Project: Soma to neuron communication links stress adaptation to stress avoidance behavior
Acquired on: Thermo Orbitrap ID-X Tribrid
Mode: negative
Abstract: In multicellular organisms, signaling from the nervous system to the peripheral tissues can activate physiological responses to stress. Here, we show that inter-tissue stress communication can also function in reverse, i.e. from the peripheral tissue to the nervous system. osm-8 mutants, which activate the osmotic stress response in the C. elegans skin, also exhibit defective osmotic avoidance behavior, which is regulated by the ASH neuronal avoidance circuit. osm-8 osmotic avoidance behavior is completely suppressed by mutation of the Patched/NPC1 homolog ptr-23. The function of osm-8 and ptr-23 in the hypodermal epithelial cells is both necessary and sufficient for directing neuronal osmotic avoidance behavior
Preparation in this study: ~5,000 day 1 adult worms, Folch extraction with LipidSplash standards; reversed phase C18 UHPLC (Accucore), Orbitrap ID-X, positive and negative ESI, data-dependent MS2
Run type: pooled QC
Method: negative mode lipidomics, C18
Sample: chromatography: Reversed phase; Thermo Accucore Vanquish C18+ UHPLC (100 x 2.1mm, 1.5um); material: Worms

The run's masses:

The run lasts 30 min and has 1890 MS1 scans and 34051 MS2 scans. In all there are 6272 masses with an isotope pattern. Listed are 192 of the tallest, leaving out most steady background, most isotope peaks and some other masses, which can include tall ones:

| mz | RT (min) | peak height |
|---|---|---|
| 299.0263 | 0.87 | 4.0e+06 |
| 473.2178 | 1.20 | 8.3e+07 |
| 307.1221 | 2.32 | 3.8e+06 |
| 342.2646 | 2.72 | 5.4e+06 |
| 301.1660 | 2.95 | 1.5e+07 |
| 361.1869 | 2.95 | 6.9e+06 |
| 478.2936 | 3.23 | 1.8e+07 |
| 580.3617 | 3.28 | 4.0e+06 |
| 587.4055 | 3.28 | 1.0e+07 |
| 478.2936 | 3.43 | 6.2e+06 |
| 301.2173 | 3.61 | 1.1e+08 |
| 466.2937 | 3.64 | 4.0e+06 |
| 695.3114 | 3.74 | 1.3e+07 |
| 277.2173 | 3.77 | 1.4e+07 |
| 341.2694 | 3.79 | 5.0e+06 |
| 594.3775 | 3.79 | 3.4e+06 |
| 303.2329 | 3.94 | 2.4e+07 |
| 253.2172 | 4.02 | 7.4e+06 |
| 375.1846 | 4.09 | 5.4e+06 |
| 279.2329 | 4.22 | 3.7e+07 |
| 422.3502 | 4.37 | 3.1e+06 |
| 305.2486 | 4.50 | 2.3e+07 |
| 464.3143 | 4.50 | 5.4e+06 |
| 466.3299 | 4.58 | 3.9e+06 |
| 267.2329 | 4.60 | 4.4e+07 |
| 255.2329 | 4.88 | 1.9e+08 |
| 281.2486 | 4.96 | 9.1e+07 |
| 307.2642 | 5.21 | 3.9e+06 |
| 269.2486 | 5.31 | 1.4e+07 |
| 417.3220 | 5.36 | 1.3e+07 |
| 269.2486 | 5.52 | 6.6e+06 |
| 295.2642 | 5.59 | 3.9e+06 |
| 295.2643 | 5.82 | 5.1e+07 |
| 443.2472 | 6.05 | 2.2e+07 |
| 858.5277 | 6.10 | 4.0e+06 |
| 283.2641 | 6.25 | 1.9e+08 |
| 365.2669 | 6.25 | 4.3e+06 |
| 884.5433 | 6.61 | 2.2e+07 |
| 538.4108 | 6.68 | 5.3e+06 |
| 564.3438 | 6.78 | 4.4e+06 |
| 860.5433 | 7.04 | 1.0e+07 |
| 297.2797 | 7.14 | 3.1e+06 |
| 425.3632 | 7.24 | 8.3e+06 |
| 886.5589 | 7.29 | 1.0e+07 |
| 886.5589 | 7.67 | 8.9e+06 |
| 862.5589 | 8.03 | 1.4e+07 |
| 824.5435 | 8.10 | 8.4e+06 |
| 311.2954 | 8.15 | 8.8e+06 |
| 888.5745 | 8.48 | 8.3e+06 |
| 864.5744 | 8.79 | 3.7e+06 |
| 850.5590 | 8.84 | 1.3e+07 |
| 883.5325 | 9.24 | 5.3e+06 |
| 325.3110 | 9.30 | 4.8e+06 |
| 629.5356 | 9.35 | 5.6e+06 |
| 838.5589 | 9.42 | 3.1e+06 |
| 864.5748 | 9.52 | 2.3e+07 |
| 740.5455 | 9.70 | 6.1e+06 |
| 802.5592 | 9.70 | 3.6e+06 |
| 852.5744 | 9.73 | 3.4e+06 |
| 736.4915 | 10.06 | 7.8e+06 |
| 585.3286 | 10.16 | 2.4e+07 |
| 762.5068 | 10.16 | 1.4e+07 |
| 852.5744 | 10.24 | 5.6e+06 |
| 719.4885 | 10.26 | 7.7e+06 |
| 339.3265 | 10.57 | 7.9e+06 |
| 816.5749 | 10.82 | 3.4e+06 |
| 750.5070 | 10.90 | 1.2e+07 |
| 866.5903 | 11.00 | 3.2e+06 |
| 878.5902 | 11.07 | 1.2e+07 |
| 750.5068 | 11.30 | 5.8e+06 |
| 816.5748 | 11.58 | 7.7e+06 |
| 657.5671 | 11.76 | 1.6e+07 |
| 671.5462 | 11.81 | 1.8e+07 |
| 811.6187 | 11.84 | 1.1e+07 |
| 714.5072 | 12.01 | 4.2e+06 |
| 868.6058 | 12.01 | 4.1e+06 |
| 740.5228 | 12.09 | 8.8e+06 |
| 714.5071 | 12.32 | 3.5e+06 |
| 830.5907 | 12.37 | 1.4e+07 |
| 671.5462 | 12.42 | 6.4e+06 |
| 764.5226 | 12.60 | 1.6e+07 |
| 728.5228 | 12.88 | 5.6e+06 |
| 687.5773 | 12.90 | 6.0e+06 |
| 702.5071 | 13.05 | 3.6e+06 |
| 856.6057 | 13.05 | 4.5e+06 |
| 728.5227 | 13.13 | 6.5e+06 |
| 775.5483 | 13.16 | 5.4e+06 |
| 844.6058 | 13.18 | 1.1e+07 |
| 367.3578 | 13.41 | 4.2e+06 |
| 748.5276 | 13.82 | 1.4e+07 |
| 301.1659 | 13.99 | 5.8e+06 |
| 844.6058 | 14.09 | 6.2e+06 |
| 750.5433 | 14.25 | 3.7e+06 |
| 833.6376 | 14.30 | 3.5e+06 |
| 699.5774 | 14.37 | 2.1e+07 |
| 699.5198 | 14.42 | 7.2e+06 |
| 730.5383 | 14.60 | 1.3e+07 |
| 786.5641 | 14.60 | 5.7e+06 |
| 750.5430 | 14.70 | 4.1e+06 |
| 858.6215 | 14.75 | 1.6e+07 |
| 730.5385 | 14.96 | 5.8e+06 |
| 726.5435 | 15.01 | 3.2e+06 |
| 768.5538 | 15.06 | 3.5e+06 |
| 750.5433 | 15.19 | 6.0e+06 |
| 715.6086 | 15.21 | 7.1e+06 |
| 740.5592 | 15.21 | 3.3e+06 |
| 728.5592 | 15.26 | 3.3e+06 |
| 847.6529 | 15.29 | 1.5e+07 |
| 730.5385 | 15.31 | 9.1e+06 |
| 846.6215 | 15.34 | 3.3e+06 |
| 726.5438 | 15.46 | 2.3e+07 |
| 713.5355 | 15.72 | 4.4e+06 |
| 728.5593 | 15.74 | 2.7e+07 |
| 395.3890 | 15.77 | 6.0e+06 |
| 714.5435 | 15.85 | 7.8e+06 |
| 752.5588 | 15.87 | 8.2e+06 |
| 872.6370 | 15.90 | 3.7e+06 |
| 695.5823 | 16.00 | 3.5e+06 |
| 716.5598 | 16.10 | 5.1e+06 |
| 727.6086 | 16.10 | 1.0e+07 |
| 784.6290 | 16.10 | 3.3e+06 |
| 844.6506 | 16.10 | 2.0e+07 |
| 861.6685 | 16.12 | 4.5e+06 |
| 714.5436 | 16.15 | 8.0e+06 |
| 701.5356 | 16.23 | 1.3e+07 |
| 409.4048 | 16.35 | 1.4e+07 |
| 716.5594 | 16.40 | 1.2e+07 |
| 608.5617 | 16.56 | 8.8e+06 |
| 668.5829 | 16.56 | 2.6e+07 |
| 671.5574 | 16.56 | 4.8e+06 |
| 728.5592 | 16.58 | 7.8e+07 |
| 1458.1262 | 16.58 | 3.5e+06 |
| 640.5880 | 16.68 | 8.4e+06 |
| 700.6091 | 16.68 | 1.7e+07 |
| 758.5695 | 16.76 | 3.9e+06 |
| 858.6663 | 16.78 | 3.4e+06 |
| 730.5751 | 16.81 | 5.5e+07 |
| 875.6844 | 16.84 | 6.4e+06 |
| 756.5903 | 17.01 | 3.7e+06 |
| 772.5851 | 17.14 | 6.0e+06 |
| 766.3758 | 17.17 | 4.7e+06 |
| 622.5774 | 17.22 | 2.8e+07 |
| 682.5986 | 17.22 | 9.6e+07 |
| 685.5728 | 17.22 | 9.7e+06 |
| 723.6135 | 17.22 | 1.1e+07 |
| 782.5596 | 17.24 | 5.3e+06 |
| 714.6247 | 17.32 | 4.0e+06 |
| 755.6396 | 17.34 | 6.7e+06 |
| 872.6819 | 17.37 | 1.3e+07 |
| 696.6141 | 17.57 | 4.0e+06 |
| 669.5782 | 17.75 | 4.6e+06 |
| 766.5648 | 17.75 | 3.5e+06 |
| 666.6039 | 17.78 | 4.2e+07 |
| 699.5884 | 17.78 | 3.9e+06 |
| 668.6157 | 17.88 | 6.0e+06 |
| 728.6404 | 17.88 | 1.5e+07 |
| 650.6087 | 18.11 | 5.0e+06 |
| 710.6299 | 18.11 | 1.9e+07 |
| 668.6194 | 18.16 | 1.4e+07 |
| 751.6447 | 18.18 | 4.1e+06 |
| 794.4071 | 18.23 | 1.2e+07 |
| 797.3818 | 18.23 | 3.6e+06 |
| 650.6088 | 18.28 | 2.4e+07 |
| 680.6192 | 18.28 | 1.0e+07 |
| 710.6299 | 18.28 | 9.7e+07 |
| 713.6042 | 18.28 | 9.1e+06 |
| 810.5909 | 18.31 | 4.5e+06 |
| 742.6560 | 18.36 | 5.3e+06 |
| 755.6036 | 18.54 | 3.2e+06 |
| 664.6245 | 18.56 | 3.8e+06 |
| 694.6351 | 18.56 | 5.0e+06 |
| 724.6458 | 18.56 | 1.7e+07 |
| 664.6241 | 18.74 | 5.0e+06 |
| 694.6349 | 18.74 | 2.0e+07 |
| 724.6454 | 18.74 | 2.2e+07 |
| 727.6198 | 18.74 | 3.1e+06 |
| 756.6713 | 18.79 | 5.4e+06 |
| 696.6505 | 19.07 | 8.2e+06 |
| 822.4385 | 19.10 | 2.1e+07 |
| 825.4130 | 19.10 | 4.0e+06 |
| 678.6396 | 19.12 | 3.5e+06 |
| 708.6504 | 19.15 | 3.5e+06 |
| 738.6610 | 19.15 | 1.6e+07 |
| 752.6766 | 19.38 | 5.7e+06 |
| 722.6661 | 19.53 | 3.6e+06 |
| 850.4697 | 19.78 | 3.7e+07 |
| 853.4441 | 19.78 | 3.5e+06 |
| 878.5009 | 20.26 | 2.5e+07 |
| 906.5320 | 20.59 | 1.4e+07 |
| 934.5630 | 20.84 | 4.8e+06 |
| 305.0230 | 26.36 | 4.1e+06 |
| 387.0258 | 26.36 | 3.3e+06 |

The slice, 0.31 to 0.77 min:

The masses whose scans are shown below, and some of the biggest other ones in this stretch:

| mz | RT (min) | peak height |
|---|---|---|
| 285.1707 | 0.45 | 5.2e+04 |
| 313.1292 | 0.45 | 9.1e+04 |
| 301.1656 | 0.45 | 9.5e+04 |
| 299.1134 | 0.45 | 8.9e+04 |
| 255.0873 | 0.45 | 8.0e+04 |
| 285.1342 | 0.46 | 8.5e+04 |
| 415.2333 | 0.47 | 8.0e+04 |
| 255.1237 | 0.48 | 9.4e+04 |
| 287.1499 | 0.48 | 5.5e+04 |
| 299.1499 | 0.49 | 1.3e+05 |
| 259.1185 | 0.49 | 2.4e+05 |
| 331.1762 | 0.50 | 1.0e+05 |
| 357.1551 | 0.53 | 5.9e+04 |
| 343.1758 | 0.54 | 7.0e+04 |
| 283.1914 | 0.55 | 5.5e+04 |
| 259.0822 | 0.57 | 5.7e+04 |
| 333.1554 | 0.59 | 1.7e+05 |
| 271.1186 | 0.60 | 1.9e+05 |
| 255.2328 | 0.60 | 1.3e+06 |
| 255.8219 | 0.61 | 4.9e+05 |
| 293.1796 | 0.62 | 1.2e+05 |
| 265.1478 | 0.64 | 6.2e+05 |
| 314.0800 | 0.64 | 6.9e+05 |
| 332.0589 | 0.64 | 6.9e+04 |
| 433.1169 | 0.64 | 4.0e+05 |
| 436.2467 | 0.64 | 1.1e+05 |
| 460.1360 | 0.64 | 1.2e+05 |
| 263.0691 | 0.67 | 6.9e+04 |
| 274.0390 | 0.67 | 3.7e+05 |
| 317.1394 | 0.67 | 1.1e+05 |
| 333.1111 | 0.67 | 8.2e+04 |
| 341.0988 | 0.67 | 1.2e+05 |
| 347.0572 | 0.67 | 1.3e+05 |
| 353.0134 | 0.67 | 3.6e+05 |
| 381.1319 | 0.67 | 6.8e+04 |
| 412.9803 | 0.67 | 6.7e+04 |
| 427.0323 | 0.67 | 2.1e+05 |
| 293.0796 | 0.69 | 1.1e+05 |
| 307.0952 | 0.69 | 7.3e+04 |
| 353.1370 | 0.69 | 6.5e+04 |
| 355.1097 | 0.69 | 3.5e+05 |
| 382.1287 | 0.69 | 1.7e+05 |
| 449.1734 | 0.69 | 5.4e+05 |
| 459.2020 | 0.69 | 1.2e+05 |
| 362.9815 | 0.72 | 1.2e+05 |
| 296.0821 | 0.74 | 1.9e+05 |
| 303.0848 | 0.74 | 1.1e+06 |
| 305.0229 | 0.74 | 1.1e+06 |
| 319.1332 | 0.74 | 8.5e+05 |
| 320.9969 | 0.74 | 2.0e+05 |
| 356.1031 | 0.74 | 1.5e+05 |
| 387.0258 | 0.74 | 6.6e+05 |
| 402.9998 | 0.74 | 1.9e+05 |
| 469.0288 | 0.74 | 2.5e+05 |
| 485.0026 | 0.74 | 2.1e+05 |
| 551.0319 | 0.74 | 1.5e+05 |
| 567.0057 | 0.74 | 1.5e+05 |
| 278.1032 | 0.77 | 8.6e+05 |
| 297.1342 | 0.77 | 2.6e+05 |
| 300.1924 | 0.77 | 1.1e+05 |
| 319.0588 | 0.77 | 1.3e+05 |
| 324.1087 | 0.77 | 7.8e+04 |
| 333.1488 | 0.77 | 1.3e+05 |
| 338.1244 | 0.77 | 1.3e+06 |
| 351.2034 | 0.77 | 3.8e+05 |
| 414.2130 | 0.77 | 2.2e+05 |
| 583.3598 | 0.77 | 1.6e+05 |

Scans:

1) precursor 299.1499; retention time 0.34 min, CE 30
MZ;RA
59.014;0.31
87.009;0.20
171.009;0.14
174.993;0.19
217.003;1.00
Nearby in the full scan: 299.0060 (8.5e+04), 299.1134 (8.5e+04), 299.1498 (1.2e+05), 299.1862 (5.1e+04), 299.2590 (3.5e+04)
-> Tentative composition C15H23O6-. Another ion of the same compound would help confirm this. Some main peaks are unassigned, so the spectrum may be mixed. The spectrum may be mixed.

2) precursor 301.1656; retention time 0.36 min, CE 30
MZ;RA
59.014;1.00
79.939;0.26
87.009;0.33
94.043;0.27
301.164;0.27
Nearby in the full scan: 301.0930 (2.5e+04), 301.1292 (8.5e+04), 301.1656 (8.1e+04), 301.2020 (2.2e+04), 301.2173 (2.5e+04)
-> Tentative composition C15H25O6-. The spectrum may be mixed.

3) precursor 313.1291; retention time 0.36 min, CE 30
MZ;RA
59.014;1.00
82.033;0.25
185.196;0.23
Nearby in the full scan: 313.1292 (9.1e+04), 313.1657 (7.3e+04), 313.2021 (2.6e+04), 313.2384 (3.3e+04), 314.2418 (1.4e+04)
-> Tentative composition C15H21O7-. The spectrum may be mixed.

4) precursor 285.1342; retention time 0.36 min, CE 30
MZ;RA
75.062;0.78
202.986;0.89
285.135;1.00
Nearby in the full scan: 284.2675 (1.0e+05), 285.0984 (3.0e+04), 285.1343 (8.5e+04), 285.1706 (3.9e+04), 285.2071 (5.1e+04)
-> Tentative composition C14H21O6-. This scan alone may not settle the call. The spectrum may be mixed.

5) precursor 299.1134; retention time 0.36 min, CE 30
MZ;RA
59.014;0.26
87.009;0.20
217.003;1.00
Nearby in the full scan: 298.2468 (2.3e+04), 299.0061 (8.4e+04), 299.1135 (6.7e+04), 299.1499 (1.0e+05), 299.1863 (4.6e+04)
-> Tentative composition C14H19O7-. Another ion of the same compound would help confirm this. The spectrum may be mixed.

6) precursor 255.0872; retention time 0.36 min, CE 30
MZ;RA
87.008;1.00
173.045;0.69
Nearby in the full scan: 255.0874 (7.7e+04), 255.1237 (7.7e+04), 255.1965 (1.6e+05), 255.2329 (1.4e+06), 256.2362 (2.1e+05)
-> The ion is C12H15O6-.

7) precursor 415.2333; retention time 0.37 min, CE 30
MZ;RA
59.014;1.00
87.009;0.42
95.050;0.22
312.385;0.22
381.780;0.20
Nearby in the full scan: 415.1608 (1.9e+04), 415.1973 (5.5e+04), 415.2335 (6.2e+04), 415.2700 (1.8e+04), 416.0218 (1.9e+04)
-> The ion is C21H35O8-.

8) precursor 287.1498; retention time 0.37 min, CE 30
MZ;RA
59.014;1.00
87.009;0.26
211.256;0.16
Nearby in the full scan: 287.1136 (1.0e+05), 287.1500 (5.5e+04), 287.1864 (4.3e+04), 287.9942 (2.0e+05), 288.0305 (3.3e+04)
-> C14H23O6-; most likely C14H24O6 as [M-H]-. No structure assigned. The spectrum may be mixed.

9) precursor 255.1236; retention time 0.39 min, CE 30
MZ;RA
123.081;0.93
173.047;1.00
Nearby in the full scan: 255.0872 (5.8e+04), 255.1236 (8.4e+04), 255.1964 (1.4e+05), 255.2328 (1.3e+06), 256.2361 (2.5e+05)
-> The ion is C13H19O5-. This scan alone may not settle the call. The spectrum may be mixed.

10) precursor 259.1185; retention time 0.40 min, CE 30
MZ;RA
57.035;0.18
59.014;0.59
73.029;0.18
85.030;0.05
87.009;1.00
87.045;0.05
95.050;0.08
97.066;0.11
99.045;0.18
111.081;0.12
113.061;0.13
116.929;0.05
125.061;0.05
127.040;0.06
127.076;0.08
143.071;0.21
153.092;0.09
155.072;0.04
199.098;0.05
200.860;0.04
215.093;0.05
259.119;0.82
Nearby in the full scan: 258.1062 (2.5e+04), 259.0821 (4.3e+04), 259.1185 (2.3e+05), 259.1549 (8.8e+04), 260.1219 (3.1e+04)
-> Assigned ions: 143.071 C7H11O3-, 87.009 C3H3O3-, 59.014 C2H3O2-. The ion is C12H19O6-.

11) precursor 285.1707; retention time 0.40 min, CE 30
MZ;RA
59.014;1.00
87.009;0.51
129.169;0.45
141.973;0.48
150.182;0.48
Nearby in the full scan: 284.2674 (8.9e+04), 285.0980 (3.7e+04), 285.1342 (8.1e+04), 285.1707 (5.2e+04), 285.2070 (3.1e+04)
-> The ion is C15H25O5-. This scan alone may not settle the call. The spectrum may be mixed.

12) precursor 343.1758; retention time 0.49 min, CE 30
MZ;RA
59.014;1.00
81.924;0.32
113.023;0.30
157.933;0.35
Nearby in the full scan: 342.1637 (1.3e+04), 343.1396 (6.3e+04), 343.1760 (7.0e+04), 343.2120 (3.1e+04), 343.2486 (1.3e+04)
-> The ion is C17H27O7-.

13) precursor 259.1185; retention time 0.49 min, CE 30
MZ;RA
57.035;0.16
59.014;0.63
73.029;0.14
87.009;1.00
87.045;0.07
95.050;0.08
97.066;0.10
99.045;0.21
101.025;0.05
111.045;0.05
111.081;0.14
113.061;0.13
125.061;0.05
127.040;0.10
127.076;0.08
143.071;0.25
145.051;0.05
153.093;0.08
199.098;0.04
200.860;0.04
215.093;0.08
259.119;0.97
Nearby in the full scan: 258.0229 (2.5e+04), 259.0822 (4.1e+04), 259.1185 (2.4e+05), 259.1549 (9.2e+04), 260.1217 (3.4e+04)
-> Fragment formulas: 87.009 C3H3O3-, 59.014 C2H3O2-. The ion is C12H19O6-.

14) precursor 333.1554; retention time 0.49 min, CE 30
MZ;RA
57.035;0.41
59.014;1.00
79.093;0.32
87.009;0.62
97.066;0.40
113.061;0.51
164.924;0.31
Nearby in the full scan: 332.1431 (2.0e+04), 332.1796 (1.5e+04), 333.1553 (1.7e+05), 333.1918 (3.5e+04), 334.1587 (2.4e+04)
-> Assigned product ions: 113.061 C6H9O2-, 97.066 C6H9O-, 87.009 C3H3O3-, 59.014 C2H3O2-, 57.035 C3H5O-. The ion is C15H25O8-.

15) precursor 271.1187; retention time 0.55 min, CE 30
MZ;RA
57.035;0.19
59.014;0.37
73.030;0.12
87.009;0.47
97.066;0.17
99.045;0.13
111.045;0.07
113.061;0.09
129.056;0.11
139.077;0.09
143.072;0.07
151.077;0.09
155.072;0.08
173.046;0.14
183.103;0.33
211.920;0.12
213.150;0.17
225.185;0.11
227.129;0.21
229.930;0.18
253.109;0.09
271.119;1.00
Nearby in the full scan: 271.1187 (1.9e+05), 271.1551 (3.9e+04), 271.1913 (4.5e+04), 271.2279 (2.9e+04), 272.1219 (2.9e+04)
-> Fragments: 183.103 C10H15O3-, 87.009 C3H3O3-, 59.014 C2H3O2-. The ion is C13H19O6-.

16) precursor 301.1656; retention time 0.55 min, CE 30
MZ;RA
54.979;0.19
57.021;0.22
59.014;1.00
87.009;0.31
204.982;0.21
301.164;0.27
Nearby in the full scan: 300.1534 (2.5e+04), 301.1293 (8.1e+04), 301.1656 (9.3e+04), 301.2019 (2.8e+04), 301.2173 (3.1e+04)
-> The ion is C15H25O6-.

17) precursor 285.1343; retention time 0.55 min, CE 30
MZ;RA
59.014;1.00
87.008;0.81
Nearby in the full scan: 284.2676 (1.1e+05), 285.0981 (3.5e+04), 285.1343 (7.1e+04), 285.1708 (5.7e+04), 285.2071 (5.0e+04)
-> The ion is C14H21O6-.

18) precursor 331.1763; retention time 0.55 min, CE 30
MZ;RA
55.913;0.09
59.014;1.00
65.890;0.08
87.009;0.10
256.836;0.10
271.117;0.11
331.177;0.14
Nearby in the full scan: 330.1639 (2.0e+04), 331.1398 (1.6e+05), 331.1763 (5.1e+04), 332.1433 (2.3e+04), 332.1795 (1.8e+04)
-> The ion is C16H27O7-.

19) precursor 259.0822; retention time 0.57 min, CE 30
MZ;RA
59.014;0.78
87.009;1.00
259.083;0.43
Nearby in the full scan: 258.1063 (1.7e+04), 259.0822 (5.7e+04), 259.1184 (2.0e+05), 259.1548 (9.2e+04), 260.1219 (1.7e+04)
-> The ion is C11H15O7-.

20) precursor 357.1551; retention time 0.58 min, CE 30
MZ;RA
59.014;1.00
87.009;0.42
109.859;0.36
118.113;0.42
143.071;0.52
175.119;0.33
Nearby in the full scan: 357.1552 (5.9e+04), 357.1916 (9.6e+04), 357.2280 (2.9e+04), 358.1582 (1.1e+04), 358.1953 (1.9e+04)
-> Assigned ions: 143.071 C7H11O3-, 87.009 C3H3O3-, 59.014 C2H3O2-. The ion is C17H25O8-.

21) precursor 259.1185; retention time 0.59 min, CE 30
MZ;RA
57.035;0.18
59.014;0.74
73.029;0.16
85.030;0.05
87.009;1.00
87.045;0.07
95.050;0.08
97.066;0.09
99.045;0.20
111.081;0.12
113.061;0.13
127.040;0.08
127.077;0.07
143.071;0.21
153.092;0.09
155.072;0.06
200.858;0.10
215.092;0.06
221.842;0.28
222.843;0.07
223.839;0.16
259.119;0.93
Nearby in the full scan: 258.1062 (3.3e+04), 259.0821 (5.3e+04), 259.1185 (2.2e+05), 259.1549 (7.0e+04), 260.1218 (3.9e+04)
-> C12H19O6-; most likely C12H20O6 as [M-H]-. No structure assigned.

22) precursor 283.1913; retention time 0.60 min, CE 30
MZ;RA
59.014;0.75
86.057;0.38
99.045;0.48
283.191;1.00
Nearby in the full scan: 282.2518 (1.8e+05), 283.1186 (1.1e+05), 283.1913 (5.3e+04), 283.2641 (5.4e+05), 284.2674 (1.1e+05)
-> Assigned ions: 99.045 C5H7O2-, 59.014 C2H3O2-. The ion is C16H27O4-.

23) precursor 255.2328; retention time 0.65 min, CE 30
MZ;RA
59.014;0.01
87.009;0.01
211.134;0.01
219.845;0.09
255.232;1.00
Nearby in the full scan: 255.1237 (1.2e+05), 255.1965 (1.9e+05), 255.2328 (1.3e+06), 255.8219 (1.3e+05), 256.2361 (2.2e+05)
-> The ion is C16H31O2-. This scan alone may not settle the call.

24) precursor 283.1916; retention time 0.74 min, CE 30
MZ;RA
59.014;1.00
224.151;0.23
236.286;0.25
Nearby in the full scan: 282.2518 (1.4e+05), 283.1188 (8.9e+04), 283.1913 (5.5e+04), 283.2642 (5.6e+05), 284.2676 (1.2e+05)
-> The ion is C16H27O4-. This scan alone may not settle the call. The spectrum may be mixed.

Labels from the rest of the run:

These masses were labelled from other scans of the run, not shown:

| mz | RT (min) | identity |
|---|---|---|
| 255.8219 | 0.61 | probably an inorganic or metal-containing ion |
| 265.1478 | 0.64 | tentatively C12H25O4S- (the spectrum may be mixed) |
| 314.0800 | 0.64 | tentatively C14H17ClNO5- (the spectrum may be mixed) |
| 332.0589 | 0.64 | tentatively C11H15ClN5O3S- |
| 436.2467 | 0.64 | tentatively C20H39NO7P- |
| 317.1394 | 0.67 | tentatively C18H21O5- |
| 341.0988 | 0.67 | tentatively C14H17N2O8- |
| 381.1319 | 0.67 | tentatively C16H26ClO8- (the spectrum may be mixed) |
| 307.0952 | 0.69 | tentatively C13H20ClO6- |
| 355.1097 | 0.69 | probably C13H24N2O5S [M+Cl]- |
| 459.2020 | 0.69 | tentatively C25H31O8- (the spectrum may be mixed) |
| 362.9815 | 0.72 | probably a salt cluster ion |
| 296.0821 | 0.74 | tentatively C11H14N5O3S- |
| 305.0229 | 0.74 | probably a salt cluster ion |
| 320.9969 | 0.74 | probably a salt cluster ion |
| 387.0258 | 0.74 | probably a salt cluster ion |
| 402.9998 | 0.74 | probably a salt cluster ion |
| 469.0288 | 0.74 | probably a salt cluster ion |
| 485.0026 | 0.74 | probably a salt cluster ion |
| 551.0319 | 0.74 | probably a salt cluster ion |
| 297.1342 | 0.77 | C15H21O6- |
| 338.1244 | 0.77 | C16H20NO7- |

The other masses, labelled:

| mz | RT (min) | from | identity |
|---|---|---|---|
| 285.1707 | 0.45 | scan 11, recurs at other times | probably C15H25O5- (the spectrum may be mixed) (perhaps background, or a peak's tail) |
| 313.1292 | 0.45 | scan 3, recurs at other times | tentatively C15H21O7- (the spectrum may be mixed) (perhaps background, or a peak's tail) |
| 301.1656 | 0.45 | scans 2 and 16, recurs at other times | tentatively C15H25O6- (the spectrum may be mixed) (perhaps background, or a peak's tail) |
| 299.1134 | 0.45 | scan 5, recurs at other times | tentatively C14H19O7- (the spectrum may be mixed) (perhaps background, or a peak's tail) |
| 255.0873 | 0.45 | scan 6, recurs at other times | C12H15O6- (perhaps background, or a peak's tail) |
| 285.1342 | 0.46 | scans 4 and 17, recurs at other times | tentatively C14H21O6- (the spectrum may be mixed) (perhaps background, or a peak's tail) |
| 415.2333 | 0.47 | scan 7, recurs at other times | C21H35O8- (perhaps background, or a peak's tail) |
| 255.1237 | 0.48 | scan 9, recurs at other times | probably C13H19O5- (the spectrum may be mixed) (perhaps background, or a peak's tail) |
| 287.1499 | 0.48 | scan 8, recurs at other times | probably C14H24O6 [M-H]- (the spectrum may be mixed) (perhaps background, or a peak's tail) |
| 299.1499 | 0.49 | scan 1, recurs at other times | tentatively C15H23O6- (the spectrum may be mixed) (perhaps background, or a peak's tail) |
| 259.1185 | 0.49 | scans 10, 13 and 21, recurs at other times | probably C12H20O6 [M-H]- (perhaps background, or a peak's tail) |
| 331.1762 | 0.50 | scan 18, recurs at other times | C16H27O7- (perhaps background, or a peak's tail) |
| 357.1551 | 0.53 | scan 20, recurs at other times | C17H25O8- (perhaps background, or a peak's tail) |
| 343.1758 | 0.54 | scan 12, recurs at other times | C17H27O7- (perhaps background, or a peak's tail) |
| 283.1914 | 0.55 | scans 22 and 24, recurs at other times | C16H27O4- (perhaps background, or a peak's tail) |
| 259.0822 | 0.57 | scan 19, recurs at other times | C11H15O7- (perhaps background, or a peak's tail) |
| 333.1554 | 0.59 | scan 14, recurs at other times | C15H25O8- (perhaps background, or a peak's tail) |
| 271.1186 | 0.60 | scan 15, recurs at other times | C13H19O6- (perhaps background, or a peak's tail) |
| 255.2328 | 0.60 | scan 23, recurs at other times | probably C16H31O2- (perhaps background, or a peak's tail) |
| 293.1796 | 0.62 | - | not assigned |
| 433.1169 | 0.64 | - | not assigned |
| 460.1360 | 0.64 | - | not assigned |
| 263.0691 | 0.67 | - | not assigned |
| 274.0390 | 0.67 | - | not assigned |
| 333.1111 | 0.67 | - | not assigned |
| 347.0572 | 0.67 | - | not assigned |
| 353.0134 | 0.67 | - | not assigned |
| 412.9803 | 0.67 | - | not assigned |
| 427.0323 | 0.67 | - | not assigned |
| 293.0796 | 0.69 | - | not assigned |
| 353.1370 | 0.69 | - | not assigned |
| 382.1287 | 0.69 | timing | probably [M+NO3]- of the molecule that gives 355.1097 (C13H24N2O5S) |
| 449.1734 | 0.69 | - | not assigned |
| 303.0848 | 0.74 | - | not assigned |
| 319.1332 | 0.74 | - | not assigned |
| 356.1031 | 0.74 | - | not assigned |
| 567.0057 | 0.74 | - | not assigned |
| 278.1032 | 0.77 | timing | probably [M-H]- of the molecule that gives 338.1244 (C14H17NO5) |
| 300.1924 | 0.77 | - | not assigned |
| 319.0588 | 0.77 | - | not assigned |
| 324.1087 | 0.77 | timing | probably [M+HCOO]- of the molecule that gives 338.1244 (C14H17NO5) |
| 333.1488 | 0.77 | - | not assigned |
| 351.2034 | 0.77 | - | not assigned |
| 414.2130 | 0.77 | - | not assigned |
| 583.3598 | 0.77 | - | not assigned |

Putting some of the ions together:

- At 0.69 min, 2 masses probably come from one molecule, C13H24N2O5S: 355.1097 [M+Cl]- and 382.1287 [M+NO3]-.
- At 0.77 min, 3 masses probably come from one molecule, C14H17NO5: 338.1244 [M+CH3COO]-, 278.1032 [M-H]- and 324.1087 [M+HCOO]-.